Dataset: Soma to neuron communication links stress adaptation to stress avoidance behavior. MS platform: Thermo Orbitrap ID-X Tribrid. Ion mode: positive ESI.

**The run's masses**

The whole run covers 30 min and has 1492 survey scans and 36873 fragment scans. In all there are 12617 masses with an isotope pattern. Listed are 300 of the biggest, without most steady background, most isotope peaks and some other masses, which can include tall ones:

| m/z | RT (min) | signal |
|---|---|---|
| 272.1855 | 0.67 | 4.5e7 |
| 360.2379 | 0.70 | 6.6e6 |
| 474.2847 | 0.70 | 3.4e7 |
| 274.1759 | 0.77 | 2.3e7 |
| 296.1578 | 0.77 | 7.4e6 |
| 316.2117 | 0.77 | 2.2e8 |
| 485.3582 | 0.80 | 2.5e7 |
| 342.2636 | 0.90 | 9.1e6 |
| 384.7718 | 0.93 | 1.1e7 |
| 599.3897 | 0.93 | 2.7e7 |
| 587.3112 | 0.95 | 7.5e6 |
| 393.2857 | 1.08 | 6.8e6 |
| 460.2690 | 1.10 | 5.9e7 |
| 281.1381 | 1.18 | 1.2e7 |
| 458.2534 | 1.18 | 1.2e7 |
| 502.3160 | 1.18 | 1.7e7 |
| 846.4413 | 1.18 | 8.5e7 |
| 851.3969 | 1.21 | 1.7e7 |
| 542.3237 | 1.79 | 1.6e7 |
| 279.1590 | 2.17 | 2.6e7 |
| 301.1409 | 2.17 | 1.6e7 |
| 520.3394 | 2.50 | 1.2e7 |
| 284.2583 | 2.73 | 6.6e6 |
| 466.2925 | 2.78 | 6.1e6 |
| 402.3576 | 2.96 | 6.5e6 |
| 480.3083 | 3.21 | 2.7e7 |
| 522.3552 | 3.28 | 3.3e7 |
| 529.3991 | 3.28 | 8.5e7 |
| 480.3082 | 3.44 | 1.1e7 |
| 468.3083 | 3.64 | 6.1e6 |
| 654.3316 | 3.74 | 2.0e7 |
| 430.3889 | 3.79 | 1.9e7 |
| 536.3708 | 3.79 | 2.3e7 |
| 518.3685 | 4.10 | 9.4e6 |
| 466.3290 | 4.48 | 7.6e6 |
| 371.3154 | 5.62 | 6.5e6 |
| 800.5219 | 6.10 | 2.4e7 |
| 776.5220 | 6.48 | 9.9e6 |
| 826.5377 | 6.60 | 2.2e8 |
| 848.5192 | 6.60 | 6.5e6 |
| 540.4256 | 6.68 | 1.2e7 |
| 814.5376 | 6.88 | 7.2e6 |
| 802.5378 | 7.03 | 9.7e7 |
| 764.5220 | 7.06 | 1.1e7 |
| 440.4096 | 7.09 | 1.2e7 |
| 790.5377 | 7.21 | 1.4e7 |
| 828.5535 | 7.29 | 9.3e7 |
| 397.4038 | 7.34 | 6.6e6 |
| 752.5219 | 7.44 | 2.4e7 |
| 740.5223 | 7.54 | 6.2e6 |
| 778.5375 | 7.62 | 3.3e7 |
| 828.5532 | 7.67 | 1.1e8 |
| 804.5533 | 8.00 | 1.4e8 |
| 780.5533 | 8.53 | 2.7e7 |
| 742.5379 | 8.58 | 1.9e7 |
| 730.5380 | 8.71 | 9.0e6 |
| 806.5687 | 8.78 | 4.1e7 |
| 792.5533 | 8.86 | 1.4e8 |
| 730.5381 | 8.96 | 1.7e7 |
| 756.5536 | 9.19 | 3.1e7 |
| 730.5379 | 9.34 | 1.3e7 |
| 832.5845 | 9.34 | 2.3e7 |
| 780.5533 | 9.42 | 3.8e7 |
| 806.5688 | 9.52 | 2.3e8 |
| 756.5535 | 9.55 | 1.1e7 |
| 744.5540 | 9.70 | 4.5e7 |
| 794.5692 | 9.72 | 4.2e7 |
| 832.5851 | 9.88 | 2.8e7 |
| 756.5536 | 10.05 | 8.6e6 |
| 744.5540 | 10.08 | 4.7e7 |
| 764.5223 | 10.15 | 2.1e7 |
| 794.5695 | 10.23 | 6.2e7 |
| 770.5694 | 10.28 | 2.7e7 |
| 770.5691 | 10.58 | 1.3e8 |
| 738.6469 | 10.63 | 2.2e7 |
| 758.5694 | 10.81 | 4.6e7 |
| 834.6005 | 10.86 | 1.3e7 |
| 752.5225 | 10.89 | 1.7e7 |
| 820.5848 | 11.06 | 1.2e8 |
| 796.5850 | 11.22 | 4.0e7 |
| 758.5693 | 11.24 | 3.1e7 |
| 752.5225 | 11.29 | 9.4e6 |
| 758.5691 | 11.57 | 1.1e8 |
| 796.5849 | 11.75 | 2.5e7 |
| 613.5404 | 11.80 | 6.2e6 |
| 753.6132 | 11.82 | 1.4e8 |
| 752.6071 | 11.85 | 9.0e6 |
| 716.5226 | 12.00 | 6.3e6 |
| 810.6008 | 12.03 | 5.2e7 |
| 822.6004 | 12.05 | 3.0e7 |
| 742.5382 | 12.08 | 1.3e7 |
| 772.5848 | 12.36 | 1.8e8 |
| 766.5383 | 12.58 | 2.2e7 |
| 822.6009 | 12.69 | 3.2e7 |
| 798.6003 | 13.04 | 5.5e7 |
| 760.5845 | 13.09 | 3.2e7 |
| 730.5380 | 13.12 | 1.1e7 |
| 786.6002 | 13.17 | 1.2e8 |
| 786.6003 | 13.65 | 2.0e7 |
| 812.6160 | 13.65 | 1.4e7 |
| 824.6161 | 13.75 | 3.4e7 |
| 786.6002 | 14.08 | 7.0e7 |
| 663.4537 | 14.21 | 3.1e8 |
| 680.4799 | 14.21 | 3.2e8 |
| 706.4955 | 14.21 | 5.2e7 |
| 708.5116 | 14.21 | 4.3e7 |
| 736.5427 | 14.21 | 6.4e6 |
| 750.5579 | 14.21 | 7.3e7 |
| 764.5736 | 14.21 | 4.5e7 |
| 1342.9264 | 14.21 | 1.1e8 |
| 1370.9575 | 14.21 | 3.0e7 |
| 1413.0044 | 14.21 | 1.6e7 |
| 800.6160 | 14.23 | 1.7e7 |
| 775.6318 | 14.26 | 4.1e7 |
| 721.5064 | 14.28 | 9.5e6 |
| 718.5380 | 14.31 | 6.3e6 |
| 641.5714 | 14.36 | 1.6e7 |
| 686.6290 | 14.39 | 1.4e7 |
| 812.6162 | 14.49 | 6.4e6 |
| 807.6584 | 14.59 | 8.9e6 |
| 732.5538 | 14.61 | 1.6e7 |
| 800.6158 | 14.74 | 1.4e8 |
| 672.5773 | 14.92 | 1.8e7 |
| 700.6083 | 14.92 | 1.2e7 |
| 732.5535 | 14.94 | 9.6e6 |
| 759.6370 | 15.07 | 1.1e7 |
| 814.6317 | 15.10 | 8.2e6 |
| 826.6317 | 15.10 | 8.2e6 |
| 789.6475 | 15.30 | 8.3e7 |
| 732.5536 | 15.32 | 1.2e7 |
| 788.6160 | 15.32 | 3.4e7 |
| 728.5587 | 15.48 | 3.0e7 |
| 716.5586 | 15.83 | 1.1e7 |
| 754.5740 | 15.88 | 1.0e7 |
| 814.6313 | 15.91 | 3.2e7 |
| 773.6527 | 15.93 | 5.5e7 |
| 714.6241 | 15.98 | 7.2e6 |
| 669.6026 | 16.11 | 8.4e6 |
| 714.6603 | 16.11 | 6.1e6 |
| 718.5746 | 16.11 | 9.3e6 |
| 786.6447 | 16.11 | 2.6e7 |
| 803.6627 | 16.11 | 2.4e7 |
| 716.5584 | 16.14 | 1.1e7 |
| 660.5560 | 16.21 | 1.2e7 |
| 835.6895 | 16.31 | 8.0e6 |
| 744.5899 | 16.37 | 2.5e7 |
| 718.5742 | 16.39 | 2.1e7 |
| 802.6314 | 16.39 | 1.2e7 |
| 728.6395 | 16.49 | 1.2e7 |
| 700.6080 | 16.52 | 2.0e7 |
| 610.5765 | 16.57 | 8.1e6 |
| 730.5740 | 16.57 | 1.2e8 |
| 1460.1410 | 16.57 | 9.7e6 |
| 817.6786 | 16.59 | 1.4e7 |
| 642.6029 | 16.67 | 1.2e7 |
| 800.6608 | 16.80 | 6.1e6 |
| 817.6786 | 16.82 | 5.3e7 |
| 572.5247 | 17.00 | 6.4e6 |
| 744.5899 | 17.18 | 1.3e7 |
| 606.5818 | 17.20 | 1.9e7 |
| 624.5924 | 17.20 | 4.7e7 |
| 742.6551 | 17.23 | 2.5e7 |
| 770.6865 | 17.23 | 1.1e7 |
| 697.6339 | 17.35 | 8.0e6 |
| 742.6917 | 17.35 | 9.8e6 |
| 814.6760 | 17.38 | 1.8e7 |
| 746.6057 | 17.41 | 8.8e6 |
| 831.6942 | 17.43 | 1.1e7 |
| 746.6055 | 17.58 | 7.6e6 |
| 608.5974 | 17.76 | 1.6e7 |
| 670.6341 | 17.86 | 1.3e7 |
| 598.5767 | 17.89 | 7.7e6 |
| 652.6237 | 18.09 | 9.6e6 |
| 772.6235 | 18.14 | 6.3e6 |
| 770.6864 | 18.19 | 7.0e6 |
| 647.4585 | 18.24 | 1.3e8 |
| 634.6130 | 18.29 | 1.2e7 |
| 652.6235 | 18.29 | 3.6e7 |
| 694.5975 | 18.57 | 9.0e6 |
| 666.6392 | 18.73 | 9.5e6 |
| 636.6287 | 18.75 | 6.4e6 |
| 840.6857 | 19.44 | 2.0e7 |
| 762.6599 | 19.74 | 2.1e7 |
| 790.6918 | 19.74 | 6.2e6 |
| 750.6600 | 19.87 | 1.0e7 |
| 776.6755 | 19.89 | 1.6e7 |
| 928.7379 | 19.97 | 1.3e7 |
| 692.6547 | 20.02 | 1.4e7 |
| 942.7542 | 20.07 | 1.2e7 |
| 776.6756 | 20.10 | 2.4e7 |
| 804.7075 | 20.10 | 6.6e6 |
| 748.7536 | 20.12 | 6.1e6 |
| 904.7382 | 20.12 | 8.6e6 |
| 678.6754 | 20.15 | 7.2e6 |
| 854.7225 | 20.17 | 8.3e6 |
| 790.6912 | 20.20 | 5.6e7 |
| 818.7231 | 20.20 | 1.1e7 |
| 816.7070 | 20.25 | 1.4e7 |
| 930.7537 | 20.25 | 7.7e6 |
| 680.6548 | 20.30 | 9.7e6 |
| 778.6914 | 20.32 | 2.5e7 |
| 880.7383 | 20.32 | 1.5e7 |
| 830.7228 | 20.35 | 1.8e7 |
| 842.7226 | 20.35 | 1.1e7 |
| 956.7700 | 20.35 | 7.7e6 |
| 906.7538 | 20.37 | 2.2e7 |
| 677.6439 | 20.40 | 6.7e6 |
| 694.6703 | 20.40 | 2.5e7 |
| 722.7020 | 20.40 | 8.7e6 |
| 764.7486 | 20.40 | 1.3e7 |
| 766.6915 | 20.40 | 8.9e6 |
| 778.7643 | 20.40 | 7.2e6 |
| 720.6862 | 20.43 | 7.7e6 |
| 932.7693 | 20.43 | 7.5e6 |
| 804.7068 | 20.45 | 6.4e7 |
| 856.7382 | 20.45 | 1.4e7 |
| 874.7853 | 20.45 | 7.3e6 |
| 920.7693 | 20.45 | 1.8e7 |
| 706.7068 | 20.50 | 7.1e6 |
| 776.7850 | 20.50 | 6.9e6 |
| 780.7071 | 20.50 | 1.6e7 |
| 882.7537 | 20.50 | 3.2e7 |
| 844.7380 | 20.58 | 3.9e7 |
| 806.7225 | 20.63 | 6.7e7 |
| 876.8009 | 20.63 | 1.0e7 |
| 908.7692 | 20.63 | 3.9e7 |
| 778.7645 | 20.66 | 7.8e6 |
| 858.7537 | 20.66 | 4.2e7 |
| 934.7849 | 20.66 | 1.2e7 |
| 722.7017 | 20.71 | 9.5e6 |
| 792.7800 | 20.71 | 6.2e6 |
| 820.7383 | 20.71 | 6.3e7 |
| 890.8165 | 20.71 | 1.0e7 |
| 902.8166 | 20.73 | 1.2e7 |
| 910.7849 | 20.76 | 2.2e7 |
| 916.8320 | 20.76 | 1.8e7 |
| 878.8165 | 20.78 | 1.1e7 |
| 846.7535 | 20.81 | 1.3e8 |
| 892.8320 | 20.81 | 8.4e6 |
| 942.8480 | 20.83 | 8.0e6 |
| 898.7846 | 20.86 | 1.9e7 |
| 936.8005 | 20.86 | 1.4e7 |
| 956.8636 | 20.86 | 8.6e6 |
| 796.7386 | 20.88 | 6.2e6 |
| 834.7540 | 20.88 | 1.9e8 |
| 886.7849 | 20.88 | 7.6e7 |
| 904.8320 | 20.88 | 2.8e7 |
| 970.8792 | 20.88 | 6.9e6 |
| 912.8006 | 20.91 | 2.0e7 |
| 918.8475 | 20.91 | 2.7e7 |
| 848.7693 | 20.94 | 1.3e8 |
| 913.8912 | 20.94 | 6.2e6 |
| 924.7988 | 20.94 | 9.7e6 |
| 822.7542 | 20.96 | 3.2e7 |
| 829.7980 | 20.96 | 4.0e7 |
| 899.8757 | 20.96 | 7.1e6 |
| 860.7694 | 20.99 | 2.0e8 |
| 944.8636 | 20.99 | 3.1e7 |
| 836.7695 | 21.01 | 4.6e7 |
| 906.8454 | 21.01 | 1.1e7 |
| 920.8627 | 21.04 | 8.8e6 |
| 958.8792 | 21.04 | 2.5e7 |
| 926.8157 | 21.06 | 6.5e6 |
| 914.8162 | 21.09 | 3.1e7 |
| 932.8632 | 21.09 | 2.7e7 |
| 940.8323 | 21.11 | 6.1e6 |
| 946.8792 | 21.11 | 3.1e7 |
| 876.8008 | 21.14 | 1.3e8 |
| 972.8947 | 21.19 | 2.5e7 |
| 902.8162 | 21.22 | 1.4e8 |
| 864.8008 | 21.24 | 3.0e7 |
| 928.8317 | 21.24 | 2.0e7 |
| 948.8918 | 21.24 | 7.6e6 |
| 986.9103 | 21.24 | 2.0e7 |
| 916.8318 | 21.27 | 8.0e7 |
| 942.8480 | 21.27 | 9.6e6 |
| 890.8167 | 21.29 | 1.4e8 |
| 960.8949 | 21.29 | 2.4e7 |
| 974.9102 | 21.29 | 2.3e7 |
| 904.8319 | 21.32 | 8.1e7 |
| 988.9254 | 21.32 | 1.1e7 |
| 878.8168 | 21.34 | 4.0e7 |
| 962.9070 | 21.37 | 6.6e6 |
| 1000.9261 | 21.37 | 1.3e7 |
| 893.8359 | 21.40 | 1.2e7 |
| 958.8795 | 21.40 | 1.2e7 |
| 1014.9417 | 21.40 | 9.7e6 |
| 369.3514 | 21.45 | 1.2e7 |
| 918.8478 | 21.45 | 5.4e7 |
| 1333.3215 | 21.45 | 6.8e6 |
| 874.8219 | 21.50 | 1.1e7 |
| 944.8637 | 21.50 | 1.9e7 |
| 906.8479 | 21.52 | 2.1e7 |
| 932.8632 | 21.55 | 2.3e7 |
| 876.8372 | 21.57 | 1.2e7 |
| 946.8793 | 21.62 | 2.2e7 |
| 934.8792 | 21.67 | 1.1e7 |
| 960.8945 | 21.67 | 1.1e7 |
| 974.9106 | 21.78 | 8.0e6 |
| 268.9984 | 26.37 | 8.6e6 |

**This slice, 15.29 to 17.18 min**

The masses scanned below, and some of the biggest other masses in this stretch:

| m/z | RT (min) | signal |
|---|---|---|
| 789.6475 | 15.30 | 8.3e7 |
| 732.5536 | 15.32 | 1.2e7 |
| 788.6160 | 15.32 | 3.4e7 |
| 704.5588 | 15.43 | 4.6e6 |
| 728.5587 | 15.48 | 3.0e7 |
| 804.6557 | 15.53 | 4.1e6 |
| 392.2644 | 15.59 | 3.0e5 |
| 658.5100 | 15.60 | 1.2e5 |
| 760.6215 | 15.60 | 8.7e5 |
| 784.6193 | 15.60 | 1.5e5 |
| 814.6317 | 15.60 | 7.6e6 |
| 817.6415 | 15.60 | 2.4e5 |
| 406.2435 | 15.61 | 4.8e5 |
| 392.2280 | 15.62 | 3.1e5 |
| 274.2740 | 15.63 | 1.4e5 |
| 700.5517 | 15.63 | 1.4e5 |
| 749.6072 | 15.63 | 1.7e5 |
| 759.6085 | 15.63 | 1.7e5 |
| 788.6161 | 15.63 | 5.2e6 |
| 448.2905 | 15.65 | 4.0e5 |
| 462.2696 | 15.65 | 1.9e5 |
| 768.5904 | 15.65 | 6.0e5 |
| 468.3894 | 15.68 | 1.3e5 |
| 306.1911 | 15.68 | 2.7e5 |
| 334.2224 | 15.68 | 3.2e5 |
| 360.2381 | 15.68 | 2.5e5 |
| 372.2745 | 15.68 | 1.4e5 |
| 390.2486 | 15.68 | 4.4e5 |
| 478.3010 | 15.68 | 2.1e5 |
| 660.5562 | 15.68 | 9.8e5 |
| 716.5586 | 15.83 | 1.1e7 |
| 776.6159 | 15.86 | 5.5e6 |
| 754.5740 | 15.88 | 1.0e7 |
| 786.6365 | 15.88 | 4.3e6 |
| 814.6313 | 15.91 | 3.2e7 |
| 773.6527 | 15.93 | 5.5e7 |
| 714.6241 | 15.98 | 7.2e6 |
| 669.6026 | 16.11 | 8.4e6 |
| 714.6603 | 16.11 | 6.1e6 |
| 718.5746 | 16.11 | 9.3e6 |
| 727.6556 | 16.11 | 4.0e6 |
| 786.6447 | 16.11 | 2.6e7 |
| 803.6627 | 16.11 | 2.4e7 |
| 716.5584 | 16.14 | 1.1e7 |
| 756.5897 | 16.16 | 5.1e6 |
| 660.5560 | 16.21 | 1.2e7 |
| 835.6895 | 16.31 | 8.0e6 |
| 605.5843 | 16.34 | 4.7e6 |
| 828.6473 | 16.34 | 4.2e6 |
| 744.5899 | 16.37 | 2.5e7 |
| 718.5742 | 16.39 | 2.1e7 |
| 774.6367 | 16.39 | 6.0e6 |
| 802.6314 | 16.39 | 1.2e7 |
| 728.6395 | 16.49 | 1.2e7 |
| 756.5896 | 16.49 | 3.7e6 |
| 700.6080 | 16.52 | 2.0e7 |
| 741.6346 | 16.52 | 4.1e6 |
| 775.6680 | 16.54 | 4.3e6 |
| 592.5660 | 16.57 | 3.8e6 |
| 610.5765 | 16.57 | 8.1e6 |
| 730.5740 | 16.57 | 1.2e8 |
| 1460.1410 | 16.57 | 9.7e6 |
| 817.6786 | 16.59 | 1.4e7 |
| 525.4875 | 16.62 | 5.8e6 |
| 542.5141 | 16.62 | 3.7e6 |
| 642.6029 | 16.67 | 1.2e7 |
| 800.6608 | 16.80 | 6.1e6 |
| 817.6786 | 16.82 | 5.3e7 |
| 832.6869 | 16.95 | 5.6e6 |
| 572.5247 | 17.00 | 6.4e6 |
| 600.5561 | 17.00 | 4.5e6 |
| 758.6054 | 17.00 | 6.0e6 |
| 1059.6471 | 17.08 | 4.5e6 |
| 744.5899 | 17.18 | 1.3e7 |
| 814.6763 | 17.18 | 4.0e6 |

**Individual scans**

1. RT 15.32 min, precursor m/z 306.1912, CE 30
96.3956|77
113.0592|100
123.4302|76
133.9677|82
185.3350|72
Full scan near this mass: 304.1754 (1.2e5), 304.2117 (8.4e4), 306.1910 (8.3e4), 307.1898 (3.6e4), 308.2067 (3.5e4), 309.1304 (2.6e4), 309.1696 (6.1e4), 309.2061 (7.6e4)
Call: Best ion formula, uncertain: C14H28NO6+. This scan alone may not settle the call. Some main peaks are unassigned, so the spectrum may be mixed.

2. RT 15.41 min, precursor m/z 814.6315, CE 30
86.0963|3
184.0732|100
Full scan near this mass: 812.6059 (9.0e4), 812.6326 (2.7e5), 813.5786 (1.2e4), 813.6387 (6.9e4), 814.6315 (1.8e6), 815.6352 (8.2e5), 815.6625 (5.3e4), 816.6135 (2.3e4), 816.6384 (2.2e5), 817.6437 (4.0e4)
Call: Ion C46H89NO8P+, likely [M+H]+ of C46H88NO8P; structure open. Class: Glycerophospholipids.
Annotated peaks:
  184.0732: C5H15NO4P+

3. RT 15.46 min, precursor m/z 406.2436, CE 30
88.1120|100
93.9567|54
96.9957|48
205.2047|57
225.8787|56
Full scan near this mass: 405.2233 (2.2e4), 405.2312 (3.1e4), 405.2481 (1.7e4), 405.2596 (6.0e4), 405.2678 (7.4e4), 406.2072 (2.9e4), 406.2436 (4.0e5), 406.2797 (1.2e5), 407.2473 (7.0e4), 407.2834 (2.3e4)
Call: Best ion formula, uncertain: C19H36NO8+. This scan alone may not settle the call. Some main peaks are unassigned, so the spectrum may be mixed.

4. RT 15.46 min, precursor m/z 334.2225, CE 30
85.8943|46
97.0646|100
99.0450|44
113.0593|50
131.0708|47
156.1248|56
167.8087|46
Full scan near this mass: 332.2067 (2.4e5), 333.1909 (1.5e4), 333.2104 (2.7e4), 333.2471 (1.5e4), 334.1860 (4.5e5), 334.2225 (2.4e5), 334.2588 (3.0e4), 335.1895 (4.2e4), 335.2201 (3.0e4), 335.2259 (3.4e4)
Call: The ion is C16H32NO6+. This scan alone may not settle the call. The spectrum may be mixed.
Annotated peaks:
  97.0646: C6H9O+
  113.0593: C6H9O2+
  131.0708: C6H11O3+

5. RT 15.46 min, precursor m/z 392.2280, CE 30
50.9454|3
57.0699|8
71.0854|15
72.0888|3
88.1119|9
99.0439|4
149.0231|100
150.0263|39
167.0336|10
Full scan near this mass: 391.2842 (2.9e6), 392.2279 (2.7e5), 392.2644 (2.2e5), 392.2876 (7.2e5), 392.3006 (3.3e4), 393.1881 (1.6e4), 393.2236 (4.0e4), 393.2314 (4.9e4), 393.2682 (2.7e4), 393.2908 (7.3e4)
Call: Best ion formula, uncertain: C18H34NO8+. The call may need more than this one scan. The spectrum may be mixed.
Annotated peaks:
  57.0699: C4H9+
  71.0854: C5H11+
  99.0439: C5H7O2+
  149.0231: C8H5O3+
  167.0336: C8H7O4+

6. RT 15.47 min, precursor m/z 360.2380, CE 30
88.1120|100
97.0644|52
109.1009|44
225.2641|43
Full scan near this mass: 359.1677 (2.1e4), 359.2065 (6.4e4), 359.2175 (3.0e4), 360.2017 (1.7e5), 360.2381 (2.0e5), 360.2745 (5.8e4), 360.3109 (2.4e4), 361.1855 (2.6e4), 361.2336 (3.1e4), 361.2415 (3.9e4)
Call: The ion is C18H34NO6+.
Annotated peaks:
  88.1120: C5H14N+
  97.0644: C6H9O+
  109.1009: C8H13+

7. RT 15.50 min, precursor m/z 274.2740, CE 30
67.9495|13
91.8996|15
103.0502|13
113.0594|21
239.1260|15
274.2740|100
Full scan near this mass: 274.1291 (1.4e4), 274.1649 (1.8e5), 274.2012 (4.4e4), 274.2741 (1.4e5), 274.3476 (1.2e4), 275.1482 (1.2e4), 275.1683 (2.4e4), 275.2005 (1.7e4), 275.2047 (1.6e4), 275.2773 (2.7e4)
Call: Best ion formula, uncertain: C16H36NO2+. The spectrum may be mixed.

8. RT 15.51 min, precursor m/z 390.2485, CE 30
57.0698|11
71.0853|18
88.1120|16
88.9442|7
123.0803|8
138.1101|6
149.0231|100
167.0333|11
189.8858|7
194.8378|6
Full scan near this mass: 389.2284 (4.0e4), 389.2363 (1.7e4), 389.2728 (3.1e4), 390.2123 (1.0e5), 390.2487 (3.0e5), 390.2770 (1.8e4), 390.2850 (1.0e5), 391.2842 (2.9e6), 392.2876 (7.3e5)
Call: Best ion formula, uncertain: C19H36NO7+. This ion alone may not settle the call.
Annotated peaks:
  57.0698: C4H9+
  71.0853: C5H11+
  88.1120: C5H14N+
  123.0803: C8H11O+
  149.0231: C8H5O3+
  167.0333: C8H7O4+

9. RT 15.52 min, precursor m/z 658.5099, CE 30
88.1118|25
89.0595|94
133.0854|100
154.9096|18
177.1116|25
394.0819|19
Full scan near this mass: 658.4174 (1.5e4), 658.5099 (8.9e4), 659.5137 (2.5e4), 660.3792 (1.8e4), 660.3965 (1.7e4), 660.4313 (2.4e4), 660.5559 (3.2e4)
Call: Best ion formula, uncertain: C33H72NO11+. Class: Organooxygen compounds.
Annotated peaks:
  89.0595: C4H9O2+
  133.0854: C6H13O3+
  177.1116: C8H17O4+

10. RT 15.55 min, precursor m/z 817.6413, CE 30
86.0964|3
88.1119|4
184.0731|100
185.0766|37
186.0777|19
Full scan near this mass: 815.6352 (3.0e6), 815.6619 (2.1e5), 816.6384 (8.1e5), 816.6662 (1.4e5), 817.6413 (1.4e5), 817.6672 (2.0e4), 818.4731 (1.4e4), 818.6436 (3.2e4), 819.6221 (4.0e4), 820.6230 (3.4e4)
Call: The ion is C45H90N2O8P+. This ion alone may not settle the call.
Annotated peaks:
  184.0731: C5H15NO4P+

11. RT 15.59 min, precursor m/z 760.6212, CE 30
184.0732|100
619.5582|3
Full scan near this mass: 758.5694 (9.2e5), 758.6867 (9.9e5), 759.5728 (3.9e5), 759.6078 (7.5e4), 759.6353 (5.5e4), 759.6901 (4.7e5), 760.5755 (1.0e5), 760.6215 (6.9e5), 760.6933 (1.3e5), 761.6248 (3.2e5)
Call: Lipid PC O-35:1 (C43H86NO7P, [M+H]+); chains and positions are not fixed.
Annotated peaks:
  184.0732: C5H15NO4P+

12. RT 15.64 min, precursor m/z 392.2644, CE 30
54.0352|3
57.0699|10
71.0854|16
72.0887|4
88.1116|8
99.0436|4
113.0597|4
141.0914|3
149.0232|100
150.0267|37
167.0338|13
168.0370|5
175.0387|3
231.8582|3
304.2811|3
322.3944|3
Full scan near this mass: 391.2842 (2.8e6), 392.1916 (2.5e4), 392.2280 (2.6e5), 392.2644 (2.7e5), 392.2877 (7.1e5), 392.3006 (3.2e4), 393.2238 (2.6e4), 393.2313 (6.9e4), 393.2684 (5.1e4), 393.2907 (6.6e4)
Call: Best ion formula, uncertain: C19H38NO7+. This ion alone may not settle the call. The spectrum may be mixed.
Annotated peaks:
  57.0699: C4H9+
  71.0854: C5H11+
  88.1116: C5H14N+
  149.0232: C8H5O3+
  167.0338: C8H7O4+

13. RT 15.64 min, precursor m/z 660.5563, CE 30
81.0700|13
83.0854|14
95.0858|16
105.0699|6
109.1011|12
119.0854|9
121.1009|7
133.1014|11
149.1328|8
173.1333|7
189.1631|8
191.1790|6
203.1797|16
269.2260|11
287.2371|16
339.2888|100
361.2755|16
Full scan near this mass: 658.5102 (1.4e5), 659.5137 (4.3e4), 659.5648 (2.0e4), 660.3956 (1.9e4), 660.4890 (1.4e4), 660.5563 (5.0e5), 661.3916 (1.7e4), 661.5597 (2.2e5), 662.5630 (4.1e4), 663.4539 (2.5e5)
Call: Best ion formula, uncertain: C41H74NO5+.
Annotated peaks:
  81.0700: C6H9+
  83.0854: C6H11+
  95.0858: C7H11+
  105.0699: C8H9+
  109.1011: C8H13+
  119.0854: C9H11+
  121.1009: C9H13+
  133.1014: C10H13+
  149.1328: C11H17+
  189.1631: C14H21+
  191.1790: C14H23+
  203.1797: C15H23+
  269.2260: C20H29+
  287.2371: C20H31O+
  339.2888: C21H39O3+
  361.2755: C26H35N+•

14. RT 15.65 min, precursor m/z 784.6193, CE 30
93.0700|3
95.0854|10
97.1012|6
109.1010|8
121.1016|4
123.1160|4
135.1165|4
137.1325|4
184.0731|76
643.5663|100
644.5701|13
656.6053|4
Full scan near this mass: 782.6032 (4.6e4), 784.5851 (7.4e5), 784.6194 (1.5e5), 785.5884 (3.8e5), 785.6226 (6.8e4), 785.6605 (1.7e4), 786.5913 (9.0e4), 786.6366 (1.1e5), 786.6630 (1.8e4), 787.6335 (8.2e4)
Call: Small ions: 109.1010 C8H13+, 97.1012 C7H13+, 95.0854 C7H11+. The spectrum may be mixed.

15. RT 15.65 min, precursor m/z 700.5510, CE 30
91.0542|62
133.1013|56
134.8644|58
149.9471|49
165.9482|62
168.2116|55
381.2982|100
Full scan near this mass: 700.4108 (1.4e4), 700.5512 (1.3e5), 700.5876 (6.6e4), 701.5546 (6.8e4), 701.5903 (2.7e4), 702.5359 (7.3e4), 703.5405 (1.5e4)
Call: Best ion formula, uncertain: C43H74NO6+. This scan alone may not settle the call. Some main peaks are unassigned, so the spectrum may be mixed.

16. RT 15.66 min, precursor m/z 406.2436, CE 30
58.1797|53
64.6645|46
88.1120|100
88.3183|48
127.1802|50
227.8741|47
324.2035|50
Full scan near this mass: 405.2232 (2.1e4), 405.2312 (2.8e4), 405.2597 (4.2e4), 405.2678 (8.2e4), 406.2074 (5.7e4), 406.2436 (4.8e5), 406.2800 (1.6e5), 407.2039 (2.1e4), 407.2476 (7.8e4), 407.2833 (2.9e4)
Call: Best ion formula, uncertain: C19H36NO8+. This scan alone may not settle the call. Some main peaks are unassigned, so the spectrum may be mixed.

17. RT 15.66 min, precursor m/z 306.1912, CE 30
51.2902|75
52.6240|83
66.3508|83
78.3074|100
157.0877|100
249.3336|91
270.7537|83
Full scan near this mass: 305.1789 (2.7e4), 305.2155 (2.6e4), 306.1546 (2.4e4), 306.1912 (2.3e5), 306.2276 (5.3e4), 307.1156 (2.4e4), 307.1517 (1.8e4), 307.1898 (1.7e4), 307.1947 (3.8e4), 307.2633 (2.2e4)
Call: Best ion formula, uncertain: C14H28NO6+. This ion alone may not settle the call. Some main peaks are unassigned, so the spectrum may be mixed.

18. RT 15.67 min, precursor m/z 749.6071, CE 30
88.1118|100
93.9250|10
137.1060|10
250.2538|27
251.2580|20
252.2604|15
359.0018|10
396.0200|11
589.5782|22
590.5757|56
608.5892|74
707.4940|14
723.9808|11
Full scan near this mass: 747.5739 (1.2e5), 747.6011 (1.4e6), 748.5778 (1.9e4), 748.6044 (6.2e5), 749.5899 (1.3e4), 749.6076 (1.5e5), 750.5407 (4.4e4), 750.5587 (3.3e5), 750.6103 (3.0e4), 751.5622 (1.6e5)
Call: Probably PE-Cer 39:1;O3, C41H83N2O7P, as [M+H]+. What was isolated is the M+2 isotope of that ion.

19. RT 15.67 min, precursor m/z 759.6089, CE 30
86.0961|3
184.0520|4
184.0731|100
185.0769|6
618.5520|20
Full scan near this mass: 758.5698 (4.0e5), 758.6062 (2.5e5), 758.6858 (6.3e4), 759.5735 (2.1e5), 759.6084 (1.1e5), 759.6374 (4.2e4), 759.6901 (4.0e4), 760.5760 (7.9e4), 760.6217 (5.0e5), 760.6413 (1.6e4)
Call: Best ion formula, uncertain: C43H85NO7P+. The spectrum may be mixed.

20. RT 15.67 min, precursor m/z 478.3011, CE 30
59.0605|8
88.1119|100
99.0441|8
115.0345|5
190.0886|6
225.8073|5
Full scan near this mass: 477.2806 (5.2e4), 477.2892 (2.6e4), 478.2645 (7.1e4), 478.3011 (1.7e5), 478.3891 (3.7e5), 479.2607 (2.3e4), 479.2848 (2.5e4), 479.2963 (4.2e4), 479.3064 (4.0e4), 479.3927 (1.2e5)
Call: Small ions: 99.0441 C5H7O2+, 88.1119 C5H14N+, 59.0605 C2H7N2+. The spectrum may be mixed.

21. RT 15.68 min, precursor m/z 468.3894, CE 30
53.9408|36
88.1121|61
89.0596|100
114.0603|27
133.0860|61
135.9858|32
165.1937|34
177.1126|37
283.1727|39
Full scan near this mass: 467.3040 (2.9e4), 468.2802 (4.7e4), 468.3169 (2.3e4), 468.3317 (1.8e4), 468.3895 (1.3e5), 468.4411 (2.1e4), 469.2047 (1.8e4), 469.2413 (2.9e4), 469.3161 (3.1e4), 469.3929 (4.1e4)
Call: Best ion formula, uncertain: C24H54NO7+. The spectrum may be mixed.

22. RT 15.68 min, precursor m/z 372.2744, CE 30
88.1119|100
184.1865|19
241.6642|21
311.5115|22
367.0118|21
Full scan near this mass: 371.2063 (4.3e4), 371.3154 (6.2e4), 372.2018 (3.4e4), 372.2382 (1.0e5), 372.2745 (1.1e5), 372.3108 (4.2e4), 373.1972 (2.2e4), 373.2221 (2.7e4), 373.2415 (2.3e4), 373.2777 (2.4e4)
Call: The ion is C20H38NO5+. The spectrum may be mixed.
Annotated peaks:
  88.1119: C5H14N+

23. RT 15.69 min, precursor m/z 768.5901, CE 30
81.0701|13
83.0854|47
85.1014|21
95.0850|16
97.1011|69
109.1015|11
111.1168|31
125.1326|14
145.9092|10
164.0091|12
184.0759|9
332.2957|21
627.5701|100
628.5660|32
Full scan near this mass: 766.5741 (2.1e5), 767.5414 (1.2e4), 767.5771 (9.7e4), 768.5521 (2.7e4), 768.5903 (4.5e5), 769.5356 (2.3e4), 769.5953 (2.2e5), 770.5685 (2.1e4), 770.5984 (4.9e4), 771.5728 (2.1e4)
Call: The ion is C44H83NO7P+. Class: Glycerophospholipids.
Annotated peaks:
  81.0701: C6H9+
  83.0854: C6H11+
  85.1014: C6H13+
  95.0850: C7H11+
  97.1011: C7H13+
  109.1015: C8H13+
  111.1168: C8H15+
  125.1326: C9H17+
  184.0759: C12H10NO+
  627.5701: C42H75O3+
  628.5660: C41H74NO3+

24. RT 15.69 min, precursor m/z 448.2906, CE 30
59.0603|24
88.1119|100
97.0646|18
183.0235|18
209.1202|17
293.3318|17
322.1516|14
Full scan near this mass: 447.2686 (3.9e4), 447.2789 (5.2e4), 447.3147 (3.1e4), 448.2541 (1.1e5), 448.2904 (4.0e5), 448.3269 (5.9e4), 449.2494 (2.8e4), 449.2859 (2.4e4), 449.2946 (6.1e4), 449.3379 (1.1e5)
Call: Small ions: 97.0646 C6H9O+, 88.1119 C5H14N+, 59.0603 C2H7N2+.

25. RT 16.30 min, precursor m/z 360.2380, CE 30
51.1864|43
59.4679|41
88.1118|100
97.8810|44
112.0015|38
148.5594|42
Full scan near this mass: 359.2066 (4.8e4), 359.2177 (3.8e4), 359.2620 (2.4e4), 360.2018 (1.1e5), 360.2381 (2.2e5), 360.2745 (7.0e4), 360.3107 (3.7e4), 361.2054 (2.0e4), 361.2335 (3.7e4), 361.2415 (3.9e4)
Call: Best ion formula, uncertain: C18H34NO6+. This scan alone may not settle the call. Some main peaks are unassigned, so the spectrum may be mixed. The spectrum may be mixed.

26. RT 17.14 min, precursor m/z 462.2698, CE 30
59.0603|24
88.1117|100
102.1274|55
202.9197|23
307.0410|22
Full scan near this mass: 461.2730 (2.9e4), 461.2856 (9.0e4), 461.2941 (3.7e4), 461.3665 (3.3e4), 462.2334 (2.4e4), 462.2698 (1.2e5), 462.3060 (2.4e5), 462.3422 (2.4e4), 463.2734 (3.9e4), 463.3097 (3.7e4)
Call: Small ions: 102.1274 C6H16N+, 88.1117 C5H14N+, 59.0603 C2H7N2+. The spectrum may be mixed.

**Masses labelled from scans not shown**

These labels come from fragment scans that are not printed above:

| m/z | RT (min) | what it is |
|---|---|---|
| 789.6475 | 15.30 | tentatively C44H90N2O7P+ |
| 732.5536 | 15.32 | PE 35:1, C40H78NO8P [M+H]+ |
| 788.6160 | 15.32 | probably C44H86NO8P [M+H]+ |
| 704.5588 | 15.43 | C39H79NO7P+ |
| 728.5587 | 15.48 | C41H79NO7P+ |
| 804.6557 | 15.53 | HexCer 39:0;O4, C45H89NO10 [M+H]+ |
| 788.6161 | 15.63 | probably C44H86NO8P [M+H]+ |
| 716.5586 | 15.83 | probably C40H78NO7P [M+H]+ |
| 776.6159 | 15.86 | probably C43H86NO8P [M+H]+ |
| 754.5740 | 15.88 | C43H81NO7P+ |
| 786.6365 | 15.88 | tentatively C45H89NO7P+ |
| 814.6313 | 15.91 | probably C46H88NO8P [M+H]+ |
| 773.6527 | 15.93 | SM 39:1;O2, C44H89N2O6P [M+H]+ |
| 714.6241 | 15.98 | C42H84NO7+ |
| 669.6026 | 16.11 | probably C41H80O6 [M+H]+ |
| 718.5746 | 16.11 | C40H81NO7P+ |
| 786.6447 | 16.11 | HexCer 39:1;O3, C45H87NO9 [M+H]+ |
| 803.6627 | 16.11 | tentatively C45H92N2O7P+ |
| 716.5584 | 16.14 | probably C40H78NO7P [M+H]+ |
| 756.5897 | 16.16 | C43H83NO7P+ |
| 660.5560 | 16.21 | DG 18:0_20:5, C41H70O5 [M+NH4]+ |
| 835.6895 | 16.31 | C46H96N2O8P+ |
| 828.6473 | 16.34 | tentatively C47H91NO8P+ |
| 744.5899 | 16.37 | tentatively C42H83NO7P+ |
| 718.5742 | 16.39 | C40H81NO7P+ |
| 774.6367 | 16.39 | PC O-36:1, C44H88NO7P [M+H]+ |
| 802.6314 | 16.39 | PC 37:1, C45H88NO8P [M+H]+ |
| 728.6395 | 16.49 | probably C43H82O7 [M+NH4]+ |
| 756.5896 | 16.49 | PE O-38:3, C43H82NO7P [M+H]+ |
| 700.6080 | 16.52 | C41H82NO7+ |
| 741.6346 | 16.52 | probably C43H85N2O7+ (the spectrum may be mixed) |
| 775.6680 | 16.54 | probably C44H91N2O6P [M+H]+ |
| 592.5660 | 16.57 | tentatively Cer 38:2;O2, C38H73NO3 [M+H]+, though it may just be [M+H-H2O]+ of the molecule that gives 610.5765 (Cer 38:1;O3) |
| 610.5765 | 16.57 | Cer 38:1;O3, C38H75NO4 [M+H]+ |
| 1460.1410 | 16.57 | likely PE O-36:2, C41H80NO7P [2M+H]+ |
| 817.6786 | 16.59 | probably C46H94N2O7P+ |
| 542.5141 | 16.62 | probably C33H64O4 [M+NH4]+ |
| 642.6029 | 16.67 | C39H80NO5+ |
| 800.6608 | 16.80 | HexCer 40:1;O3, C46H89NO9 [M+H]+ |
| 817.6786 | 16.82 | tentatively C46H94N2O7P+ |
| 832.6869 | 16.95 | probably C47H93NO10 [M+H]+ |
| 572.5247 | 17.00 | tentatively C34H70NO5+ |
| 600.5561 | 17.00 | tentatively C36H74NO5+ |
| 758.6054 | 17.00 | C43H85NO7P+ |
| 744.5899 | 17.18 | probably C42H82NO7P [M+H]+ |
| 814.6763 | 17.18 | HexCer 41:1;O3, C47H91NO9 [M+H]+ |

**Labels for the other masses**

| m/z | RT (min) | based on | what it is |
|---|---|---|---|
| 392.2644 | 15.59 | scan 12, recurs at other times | tentatively C19H38NO7+ (the spectrum may be mixed) (perhaps background, or a peak's tail) |
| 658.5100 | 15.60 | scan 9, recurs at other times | tentatively C33H72NO11+ (perhaps background, or a peak's tail) |
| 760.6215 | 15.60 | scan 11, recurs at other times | PC O-35:1, C43H86NO7P [M+H]+ (perhaps background, or a peak's tail) |
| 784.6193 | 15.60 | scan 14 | unknown |
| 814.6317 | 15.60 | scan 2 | probably C46H88NO8P [M+H]+ |
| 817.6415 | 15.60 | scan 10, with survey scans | probably an isotope peak of 814.6317, and not the ion that its scan alone suggests |
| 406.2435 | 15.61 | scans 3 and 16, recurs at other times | tentatively C19H36NO8+ (the spectrum may be mixed) (perhaps background, or a peak's tail) |
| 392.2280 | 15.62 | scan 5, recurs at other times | tentatively C18H34NO8+ (the spectrum may be mixed) (perhaps background, or a peak's tail) |
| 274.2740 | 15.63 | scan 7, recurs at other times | tentatively C16H36NO2+ (the spectrum may be mixed) (perhaps background, or a peak's tail) |
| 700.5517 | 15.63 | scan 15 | tentatively C43H74NO6+ (the spectrum may be mixed) |
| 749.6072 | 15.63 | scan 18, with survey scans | probably an isotope peak of 747.6010 |
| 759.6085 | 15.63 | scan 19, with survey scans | probably an isotope peak of 758.6056 |
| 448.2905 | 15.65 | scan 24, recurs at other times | unknown (perhaps background, or a peak's tail) |
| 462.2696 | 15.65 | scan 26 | unknown |
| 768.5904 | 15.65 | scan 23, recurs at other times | C44H83NO7P+ (perhaps background, or a peak's tail) |
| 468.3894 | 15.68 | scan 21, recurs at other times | tentatively C24H54NO7+ (the spectrum may be mixed) (perhaps background, or a peak's tail) |
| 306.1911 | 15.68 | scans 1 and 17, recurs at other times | tentatively C14H28NO6+ (the spectrum may be mixed) (perhaps background, or a peak's tail) |
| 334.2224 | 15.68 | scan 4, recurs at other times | probably C16H32NO6+ (the spectrum may be mixed) (perhaps background, or a peak's tail) |
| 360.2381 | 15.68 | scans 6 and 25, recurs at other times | C18H34NO6+ (perhaps background, or a peak's tail) |
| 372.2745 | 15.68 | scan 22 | C20H38NO5+ (the spectrum may be mixed) |
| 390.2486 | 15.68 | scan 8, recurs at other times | tentatively C19H36NO7+ (perhaps background, or a peak's tail) |
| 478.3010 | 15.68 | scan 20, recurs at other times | unknown (perhaps background, or a peak's tail) |
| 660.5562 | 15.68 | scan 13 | tentatively C41H74NO5+ |
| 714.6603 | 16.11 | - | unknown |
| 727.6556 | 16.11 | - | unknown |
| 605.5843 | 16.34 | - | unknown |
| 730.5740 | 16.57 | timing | probably [M+H]+ of the molecule that gives 1460.1410 (likely PE O-36:2) |
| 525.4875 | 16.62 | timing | probably [M+H]+ of the molecule that gives 542.5141 (C33H64O4) |
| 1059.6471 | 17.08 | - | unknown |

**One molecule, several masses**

- At 16.57 min, 2 masses probably come from one molecule, likely PE O-36:2 (C41H80NO7P): 1460.1410 [2M+H]+ and 730.5740 [M+H]+.
- At 16.62 min, 2 masses probably come from one molecule, C33H64O4: 542.5141 [M+NH4]+ and 525.4875 [M+H]+.